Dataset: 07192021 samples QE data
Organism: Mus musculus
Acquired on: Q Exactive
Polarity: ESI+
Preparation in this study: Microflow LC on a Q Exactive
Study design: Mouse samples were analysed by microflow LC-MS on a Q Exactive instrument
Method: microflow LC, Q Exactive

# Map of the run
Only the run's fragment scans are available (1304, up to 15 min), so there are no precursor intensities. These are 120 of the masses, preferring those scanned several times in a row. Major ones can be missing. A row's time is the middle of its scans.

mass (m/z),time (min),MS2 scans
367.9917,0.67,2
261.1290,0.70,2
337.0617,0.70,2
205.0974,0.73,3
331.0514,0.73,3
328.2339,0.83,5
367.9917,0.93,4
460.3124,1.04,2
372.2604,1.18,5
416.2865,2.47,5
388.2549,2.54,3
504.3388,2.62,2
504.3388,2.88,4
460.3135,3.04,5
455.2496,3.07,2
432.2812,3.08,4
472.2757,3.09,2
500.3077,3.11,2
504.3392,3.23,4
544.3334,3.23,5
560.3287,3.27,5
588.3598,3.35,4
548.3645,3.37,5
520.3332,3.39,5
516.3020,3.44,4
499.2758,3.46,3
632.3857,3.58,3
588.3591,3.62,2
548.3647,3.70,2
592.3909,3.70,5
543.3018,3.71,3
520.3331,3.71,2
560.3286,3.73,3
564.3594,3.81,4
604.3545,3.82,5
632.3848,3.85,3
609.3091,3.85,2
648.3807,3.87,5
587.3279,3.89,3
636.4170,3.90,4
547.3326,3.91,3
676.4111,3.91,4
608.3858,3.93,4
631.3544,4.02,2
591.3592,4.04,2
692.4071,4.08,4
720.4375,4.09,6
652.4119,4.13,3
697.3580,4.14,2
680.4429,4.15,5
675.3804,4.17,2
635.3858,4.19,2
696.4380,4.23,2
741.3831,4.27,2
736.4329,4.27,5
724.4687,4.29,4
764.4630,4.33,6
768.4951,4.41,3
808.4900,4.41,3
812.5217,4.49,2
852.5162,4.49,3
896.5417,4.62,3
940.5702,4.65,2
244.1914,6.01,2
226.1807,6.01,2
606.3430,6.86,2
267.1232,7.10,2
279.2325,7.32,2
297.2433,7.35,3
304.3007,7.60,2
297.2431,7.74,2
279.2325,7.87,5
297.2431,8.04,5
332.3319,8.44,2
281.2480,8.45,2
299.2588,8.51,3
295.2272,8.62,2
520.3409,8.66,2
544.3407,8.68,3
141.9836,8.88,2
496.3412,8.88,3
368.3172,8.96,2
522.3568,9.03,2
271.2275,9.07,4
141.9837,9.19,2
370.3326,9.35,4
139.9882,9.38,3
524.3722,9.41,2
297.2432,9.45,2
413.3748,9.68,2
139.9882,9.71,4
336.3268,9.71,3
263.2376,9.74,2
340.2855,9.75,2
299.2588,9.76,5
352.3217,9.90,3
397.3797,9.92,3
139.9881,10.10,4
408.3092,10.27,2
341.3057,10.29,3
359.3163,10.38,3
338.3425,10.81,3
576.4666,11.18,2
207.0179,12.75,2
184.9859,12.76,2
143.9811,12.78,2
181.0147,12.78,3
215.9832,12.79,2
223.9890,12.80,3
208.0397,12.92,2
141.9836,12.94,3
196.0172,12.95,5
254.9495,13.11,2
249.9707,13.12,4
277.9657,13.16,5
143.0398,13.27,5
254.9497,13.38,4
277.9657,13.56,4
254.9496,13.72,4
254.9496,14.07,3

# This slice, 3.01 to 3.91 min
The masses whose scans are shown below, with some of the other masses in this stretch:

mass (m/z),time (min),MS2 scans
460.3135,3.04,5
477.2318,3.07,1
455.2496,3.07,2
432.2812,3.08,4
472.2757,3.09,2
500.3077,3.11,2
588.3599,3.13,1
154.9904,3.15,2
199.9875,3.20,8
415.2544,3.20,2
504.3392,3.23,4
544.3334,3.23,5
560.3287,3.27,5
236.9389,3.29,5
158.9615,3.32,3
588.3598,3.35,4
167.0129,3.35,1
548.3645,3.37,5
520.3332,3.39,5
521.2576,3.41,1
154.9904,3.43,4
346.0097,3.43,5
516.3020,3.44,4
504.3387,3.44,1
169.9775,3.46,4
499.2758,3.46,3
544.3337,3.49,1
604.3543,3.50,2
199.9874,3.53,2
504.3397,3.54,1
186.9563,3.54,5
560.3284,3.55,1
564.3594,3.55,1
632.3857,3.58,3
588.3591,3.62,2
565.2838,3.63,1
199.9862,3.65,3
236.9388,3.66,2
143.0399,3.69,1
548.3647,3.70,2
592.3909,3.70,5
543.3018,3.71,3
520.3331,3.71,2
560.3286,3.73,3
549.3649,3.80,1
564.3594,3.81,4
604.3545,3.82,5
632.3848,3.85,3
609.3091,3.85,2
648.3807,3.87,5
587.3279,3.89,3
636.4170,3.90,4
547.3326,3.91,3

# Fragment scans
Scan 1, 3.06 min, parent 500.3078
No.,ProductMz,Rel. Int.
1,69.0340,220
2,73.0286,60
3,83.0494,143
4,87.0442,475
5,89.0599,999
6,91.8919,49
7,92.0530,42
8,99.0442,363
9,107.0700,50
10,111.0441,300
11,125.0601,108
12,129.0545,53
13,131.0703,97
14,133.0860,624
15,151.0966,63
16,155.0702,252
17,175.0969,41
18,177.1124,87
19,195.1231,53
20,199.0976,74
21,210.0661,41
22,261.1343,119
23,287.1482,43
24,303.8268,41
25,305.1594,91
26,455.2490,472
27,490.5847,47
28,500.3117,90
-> Ion formula probably C22H46NO11+. (p = 0.64).
Assigned peaks: 500.3117: C22H46NO11+ precursor | 455.2490: C20H39O11+ (loss of C2H7N) | 261.1343: C12H21O6+ | 199.0976: C10H15O4+ | 195.1231: C8H19O5+ | 177.1124: C8H17O4+ | 175.0969: C8H15O4+ | 155.0702: C8H11O3+ | 151.0966: C6H15O4+ | 133.0860: C6H13O3+ | 131.0703: C6H11O3+ | 129.0545: C6H9O3+ | 125.0601: C7H9O2+ | 111.0441: C6H7O2+ | 107.0700: C4H11O3+ | 99.0442: C5H7O2+ | 89.0599: C4H9O2+ | 87.0442: C4H7O2+ | 83.0494: C5H7O+ | 73.0286: C3H5O2+ | 69.0340: C4H5O+
Chance of each structure for C22H42O11 [M+NH4]+: CCOCCOCCOCCOC1COC2C(OCCOCCOCCOCCO)COC12 (in silico), p=0.12 | other, p=0.88

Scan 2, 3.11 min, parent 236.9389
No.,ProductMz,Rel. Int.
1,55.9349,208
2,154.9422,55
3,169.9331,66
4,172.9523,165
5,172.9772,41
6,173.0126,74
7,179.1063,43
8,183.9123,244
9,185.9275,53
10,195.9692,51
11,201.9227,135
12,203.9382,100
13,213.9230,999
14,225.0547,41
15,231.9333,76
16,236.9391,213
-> Likely inorganic or metal-containing ion. (p = 0.80)

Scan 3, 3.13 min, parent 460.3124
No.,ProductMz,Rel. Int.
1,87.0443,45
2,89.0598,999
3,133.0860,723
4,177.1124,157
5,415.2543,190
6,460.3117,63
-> Tentatively PEG-10EO, CCOCCOCCOCCOCCOCCOCCOCCOCCOCCO (C20H42O10, [M+NH4]+). (p = 0.55).
Assigned peaks: 460.3117: C20H46NO10+ precursor | 415.2543: C18H39O10+ (loss of C2H7N) | 177.1124: C8H17O4+ | 133.0860: C6H13O3+ | 89.0598: C4H9O2+ | 87.0443: C4H7O2+
Chance of each structure for C20H42O10 [M+NH4]+: PEG-10EO, CCOCCOCCOCCOCCOCCOCCOCCOCCOCCO, p=0.55 | other, p=0.45

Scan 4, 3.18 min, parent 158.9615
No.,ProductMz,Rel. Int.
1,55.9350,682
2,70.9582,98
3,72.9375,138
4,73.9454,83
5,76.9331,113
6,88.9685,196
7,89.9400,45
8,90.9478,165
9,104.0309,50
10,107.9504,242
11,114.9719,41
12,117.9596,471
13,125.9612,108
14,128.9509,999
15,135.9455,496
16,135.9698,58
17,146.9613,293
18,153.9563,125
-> Likely salt cluster ion. (p = 0.80)

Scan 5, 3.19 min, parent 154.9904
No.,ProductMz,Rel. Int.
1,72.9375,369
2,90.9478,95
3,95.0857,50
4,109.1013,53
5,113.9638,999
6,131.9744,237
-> Likely inorganic or metal-containing ion. (p = 0.80)

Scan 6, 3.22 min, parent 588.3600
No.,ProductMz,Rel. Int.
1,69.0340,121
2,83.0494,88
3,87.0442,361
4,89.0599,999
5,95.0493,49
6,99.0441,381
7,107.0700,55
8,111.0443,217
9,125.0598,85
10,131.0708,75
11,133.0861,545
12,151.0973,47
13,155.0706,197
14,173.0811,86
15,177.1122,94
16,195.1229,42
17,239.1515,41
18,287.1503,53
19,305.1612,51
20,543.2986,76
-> Ion C26H54NO13+, likely [M+NH4]+ of C26H50O13; structure open. (p = 0.86).
Assigned peaks: 305.1612: C14H25O7+ | 287.1503: C14H23O6+ | 195.1229: C8H19O5+ | 177.1122: C8H17O4+ | 173.0811: C8H13O4+ | 155.0706: C8H11O3+ | 151.0973: C6H15O4+ | 133.0861: C6H13O3+ | 131.0708: C6H11O3+ | 125.0598: C7H9O2+ | 111.0443: C6H7O2+ | 107.0700: C4H11O3+ | 99.0441: C5H7O2+ | 95.0493: C6H7O+ | 89.0599: C4H9O2+ | 87.0442: C4H7O2+ | 83.0494: C5H7O+ | 69.0340: C4H5O+

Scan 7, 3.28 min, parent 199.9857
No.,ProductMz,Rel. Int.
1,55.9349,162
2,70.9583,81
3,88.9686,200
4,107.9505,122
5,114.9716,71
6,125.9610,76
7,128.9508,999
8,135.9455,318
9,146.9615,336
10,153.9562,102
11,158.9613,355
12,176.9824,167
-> Likely inorganic or metal-containing ion. (p = 0.80)

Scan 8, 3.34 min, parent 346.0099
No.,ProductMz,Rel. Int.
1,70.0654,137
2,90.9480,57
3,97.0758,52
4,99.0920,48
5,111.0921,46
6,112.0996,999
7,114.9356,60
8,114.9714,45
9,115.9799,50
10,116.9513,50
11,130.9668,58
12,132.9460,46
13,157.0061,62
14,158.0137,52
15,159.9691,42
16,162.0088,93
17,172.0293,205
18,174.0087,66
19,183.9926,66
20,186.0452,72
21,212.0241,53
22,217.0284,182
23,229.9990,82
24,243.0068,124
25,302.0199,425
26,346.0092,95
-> Likely iron adduct ion: FeC10H14N2O8+. This scan alone may not settle the call. (p = 0.69)

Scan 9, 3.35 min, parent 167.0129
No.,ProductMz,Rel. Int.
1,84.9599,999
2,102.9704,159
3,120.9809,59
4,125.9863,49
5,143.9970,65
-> Likely calcium adduct ion: CaC5H7N2O2+. (p = 0.89)

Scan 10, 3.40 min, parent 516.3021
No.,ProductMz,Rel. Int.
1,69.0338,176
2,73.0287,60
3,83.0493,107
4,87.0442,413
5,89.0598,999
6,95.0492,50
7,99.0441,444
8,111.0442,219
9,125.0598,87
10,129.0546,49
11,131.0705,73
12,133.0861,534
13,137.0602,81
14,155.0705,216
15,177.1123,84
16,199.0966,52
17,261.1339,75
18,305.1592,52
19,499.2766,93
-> Ion formula probably C22H46NO12+. (p = 0.69).
Assigned peaks: 499.2766: C22H43O12+ (loss of NH3) | 261.1339: C12H21O6+ | 199.0966: C10H15O4+ | 177.1123: C8H17O4+ | 155.0705: C8H11O3+ | 137.0602: C8H9O2+ | 133.0861: C6H13O3+ | 131.0705: C6H11O3+ | 129.0546: C6H9O3+ | 125.0598: C7H9O2+ | 111.0442: C6H7O2+ | 99.0441: C5H7O2+ | 95.0492: C6H7O+ | 89.0598: C4H9O2+ | 87.0442: C4H7O2+ | 83.0493: C5H7O+ | 73.0287: C3H5O2+ | 69.0338: C4H5O+
Chance of each structure for C22H42O12 [M+NH4]+: OCCOCCOCCOCCOC1COC2C(OCCOCCOCCOCCO)COC12, p=0.28 | O=C(CCCCC(=O)OCCOCCOCCOCCO)OCCOCCOCCOCCO, p=0.06 | OCCOCCOCCOCCOCCOC1COC2C(OCCOCCOCCO)COC12 (in silico), p=0.03 | other, p=0.63

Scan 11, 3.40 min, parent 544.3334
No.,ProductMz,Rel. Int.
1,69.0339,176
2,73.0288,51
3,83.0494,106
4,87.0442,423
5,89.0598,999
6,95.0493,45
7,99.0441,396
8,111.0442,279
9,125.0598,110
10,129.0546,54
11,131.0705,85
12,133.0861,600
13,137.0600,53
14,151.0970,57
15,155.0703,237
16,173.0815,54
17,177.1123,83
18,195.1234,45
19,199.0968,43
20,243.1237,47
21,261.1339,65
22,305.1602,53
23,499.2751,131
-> Ion formula probably C24H50NO12+. (p = 0.75).
Assigned peaks: 499.2751: C22H43O12+ (loss of C2H7N) | 261.1339: C12H21O6+ | 243.1237: C12H19O5+ | 199.0968: C10H15O4+ | 195.1234: C8H19O5+ | 177.1123: C8H17O4+ | 173.0815: C8H13O4+ | 155.0703: C8H11O3+ | 151.0970: C6H15O4+ | 137.0600: C8H9O2+ | 133.0861: C6H13O3+ | 131.0705: C6H11O3+ | 129.0546: C6H9O3+ | 125.0598: C7H9O2+ | 111.0442: C6H7O2+ | 99.0441: C5H7O2+ | 95.0493: C6H7O+ | 89.0598: C4H9O2+ | 87.0442: C4H7O2+ | 83.0494: C5H7O+ | 73.0288: C3H5O2+ | 69.0339: C4H5O+

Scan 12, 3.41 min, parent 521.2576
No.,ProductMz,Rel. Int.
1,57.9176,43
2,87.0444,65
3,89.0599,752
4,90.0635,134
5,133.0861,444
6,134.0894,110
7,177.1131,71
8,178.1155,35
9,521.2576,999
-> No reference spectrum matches. No formula scored well. Low-mass fragments fit 133.0861 C6H13O3+, 89.0599 C4H9O2+, 87.0444 C4H7O2+. Commonly read as 133.0861 (polyethylene glycol unit), 89.0599 (polyethylene glycol unit), though other structures fit.

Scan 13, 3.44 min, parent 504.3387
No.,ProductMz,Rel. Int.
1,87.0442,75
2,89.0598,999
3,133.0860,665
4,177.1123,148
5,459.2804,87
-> Tentatively CCOCCOCCOCCOCCOCCOCCOCCOCCOCCOCCO (C22H46O11, [M+NH4]+). (p = 0.64). Likely class: Organooxygen compounds.
Assigned peaks: 459.2804: C20H43O11+ (loss of C2H7N) | 177.1123: C8H17O4+ | 133.0860: C6H13O3+ | 89.0598: C4H9O2+ | 87.0442: C4H7O2+
Chance of each structure for C22H46O11 [M+NH4]+: CCOCCOCCOCCOCCOCCOCCOCCOCCOCCOCCO, p=0.64 | OCCOCCOCCOCCOCCCCOCCOCCOCCOCCOCCO, p=0.03 | other, p=0.33

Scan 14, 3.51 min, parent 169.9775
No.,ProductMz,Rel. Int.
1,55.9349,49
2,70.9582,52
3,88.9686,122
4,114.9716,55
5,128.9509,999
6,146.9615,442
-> Likely inorganic or metal-containing ion. (p = 0.80)

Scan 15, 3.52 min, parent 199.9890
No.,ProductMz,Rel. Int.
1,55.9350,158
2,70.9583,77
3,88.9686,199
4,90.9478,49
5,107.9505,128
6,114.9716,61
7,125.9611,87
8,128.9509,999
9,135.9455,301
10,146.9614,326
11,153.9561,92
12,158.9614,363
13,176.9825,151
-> Likely inorganic or metal-containing ion. (p = 0.80)

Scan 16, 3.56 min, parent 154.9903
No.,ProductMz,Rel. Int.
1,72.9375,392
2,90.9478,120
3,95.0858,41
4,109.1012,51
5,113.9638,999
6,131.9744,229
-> Likely inorganic or metal-containing ion. (p = 0.80)

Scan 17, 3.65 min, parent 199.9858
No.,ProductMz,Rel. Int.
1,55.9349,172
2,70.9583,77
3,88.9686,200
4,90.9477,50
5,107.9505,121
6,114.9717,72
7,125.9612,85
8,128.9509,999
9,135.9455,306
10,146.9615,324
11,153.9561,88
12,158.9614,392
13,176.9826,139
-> Likely inorganic or metal-containing ion. (p = 0.80)

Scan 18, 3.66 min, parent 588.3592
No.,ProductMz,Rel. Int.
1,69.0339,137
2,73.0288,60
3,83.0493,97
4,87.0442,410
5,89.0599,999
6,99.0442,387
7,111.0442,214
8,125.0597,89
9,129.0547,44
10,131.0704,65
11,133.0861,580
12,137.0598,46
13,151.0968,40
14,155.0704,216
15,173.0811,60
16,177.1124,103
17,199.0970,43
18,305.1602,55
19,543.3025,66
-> Ion C26H54NO13+, likely [M+NH4]+ of C26H50O13; structure open. (p = 0.86).
Assigned peaks: 543.3025: C24H47O13+ (loss of C2H7N) | 305.1602: C14H25O7+ | 199.0970: C10H15O4+ | 177.1124: C8H17O4+ | 173.0811: C8H13O4+ | 155.0704: C8H11O3+ | 151.0968: C6H15O4+ | 137.0598: C8H9O2+ | 133.0861: C6H13O3+ | 131.0704: C6H11O3+ | 129.0547: C6H9O3+ | 125.0597: C7H9O2+ | 111.0442: C6H7O2+ | 99.0442: C5H7O2+ | 89.0599: C4H9O2+ | 87.0442: C4H7O2+ | 83.0493: C5H7O+ | 73.0288: C3H5O2+ | 69.0339: C4H5O+

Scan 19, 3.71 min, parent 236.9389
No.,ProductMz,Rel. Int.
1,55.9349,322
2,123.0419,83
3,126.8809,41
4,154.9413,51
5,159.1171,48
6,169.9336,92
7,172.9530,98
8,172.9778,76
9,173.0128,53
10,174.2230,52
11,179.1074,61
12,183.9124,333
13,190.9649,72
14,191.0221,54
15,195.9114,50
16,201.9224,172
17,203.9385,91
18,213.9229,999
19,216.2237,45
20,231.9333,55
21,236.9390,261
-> Likely inorganic or metal-containing ion. (p = 0.80)

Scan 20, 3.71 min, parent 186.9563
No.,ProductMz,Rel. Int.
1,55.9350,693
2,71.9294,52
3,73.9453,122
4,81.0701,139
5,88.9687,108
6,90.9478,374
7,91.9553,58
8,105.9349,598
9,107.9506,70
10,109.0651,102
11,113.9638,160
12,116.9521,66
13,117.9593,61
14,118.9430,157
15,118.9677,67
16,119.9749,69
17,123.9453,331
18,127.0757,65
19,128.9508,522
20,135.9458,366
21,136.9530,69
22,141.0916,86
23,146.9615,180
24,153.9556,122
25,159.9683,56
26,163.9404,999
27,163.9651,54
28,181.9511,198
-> Likely inorganic or metal-containing ion. (p = 0.80)

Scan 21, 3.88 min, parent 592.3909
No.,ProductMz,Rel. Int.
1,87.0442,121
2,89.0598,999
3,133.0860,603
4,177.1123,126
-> Ion C26H58NO13+, likely [M+NH4]+ of C26H54O13; structure open. (p = 0.77). Likely class: Organooxygen compounds.
Assigned peaks: 177.1123: C8H17O4+ | 133.0860: C6H13O3+ | 89.0598: C4H9O2+ | 87.0442: C4H7O2+
Chance of each structure for C26H54O13 [M+NH4]+: CCOCCOCCOCCOCCOCCOCCOCCOCCOCCOCCOCCOCCO, p=0.43 | OCCOCCOCCOCCOCCOCCCCOCCOCCOCCOCCOCCOCCO, p=0.05 | other, p=0.52

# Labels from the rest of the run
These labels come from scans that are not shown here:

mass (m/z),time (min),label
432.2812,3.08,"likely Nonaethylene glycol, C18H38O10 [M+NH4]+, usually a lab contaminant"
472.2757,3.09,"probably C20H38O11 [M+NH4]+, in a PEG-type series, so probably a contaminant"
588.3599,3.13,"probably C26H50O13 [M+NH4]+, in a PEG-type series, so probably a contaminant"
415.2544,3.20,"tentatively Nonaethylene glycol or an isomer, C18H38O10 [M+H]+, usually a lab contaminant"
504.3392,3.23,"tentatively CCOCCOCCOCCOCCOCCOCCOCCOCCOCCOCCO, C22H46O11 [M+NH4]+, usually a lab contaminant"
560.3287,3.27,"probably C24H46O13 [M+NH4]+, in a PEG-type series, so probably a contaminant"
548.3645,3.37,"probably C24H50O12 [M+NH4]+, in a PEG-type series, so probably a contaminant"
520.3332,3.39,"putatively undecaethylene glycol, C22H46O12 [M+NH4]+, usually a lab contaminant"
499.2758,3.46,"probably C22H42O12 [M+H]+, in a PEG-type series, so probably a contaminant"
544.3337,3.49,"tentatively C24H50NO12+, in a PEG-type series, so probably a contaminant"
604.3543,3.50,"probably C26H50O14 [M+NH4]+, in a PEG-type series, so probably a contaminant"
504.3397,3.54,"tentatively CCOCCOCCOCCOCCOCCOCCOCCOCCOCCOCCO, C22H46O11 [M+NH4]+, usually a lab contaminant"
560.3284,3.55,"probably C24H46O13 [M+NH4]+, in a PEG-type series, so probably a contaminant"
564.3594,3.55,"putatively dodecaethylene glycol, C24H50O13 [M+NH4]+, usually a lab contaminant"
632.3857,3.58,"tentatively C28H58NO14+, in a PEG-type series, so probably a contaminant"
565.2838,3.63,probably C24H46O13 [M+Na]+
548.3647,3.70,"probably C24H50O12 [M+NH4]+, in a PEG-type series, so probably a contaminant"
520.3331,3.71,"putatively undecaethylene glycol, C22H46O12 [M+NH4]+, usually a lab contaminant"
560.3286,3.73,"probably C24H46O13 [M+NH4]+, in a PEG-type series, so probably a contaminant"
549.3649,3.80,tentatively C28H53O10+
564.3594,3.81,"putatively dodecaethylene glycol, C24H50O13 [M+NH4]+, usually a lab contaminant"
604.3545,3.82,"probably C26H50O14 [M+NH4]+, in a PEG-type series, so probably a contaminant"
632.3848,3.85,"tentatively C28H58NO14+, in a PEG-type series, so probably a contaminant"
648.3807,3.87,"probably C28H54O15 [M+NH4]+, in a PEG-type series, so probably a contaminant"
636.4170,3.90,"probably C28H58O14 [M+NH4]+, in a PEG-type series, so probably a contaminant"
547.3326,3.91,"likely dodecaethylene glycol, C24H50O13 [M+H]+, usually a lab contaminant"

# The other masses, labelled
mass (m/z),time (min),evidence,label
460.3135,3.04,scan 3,"tentatively PEG-10EO, C20H42O10 [M+NH4]+, usually a lab contaminant"
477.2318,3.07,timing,"probably [M+Na]+ of the molecule that gives 472.2757 (C20H38O11), in a PEG-type series, so probably a contaminant"
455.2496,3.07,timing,"probably [M+H]+ of the molecule that gives 472.2757 (C20H38O11), in a PEG-type series, so probably a contaminant"
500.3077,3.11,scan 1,"tentatively C22H46NO11+, in a PEG-type series, so probably a contaminant"
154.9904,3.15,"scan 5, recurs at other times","probably an inorganic or metal-containing ion (perhaps background, or a peak's tail)"
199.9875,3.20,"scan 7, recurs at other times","probably an inorganic or metal-containing ion (perhaps background, or a peak's tail)"
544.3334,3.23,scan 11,"tentatively C24H50NO12+, in a PEG-type series, so probably a contaminant"
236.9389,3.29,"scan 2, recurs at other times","probably an inorganic or metal-containing ion (perhaps background, or a peak's tail)"
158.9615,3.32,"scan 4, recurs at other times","probably a salt cluster ion (perhaps background, or a peak's tail)"
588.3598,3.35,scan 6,"probably C26H50O13 [M+NH4]+, in a PEG-type series, so probably a contaminant"
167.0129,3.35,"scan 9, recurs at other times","probably a calcium adduct ion (perhaps background, or a peak's tail)"
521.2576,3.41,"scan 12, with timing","probably [M+Na]+ of the molecule that gives 499.2758 (C22H42O12), in a PEG-type series, so probably a contaminant"
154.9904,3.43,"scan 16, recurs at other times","probably an inorganic or metal-containing ion (perhaps background, or a peak's tail)"
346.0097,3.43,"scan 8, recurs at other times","probably an iron adduct ion (perhaps background, or a peak's tail)"
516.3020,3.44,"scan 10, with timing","probably [M+NH4]+ of the molecule that gives 499.2758 (C22H42O12), in a PEG-type series, so probably a contaminant"
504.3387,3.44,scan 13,"tentatively CCOCCOCCOCCOCCOCCOCCOCCOCCOCCOCCO, C22H46O11 [M+NH4]+, usually a lab contaminant"
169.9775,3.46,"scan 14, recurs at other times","probably an inorganic or metal-containing ion (perhaps background, or a peak's tail)"
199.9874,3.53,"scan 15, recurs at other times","probably an inorganic or metal-containing ion (perhaps background, or a peak's tail)"
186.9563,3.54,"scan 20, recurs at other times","probably an inorganic or metal-containing ion (perhaps background, or a peak's tail)"
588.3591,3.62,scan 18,"probably C26H50O13 [M+NH4]+, in a PEG-type series, so probably a contaminant"
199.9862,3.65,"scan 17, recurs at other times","probably an inorganic or metal-containing ion (perhaps background, or a peak's tail)"
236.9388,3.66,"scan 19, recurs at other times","probably an inorganic or metal-containing ion (perhaps background, or a peak's tail)"
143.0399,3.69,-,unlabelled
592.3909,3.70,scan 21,"probably C26H54O13 [M+NH4]+, in a PEG-type series, so probably a contaminant"
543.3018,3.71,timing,"probably [M+H]+ of the molecule that gives 560.3286 (C24H46O13), in a PEG-type series, so probably a contaminant"
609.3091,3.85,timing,"probably [M+Na]+ of the molecule that gives 604.3545 (C26H50O14), in a PEG-type series, so probably a contaminant"
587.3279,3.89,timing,"probably [M+H]+ of the molecule that gives 604.3545 (C26H50O14), in a PEG-type series, so probably a contaminant"

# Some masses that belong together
- At 3.09 min, 3 masses probably come from one molecule, C20H38O11, in a PEG-type series, so probably a contaminant: 472.2757 [M+NH4]+, 455.2496 [M+H]+ and 477.2318 [M+Na]+.
- At 3.46 min, 3 masses probably come from one molecule, C22H42O12, in a PEG-type series, so probably a contaminant: 499.2758 [M+H]+, 521.2576 [M+Na]+ and 516.3020 [M+NH4]+.
- At 3.73 min, 2 masses probably come from one molecule, C24H46O13, in a PEG-type series, so probably a contaminant: 560.3286 [M+NH4]+ and 543.3018 [M+H]+.
- At 3.82 min, 3 masses probably come from one molecule, C26H50O14, in a PEG-type series, so probably a contaminant: 604.3545 [M+NH4]+, 587.3279 [M+H]+ and 609.3091 [M+Na]+.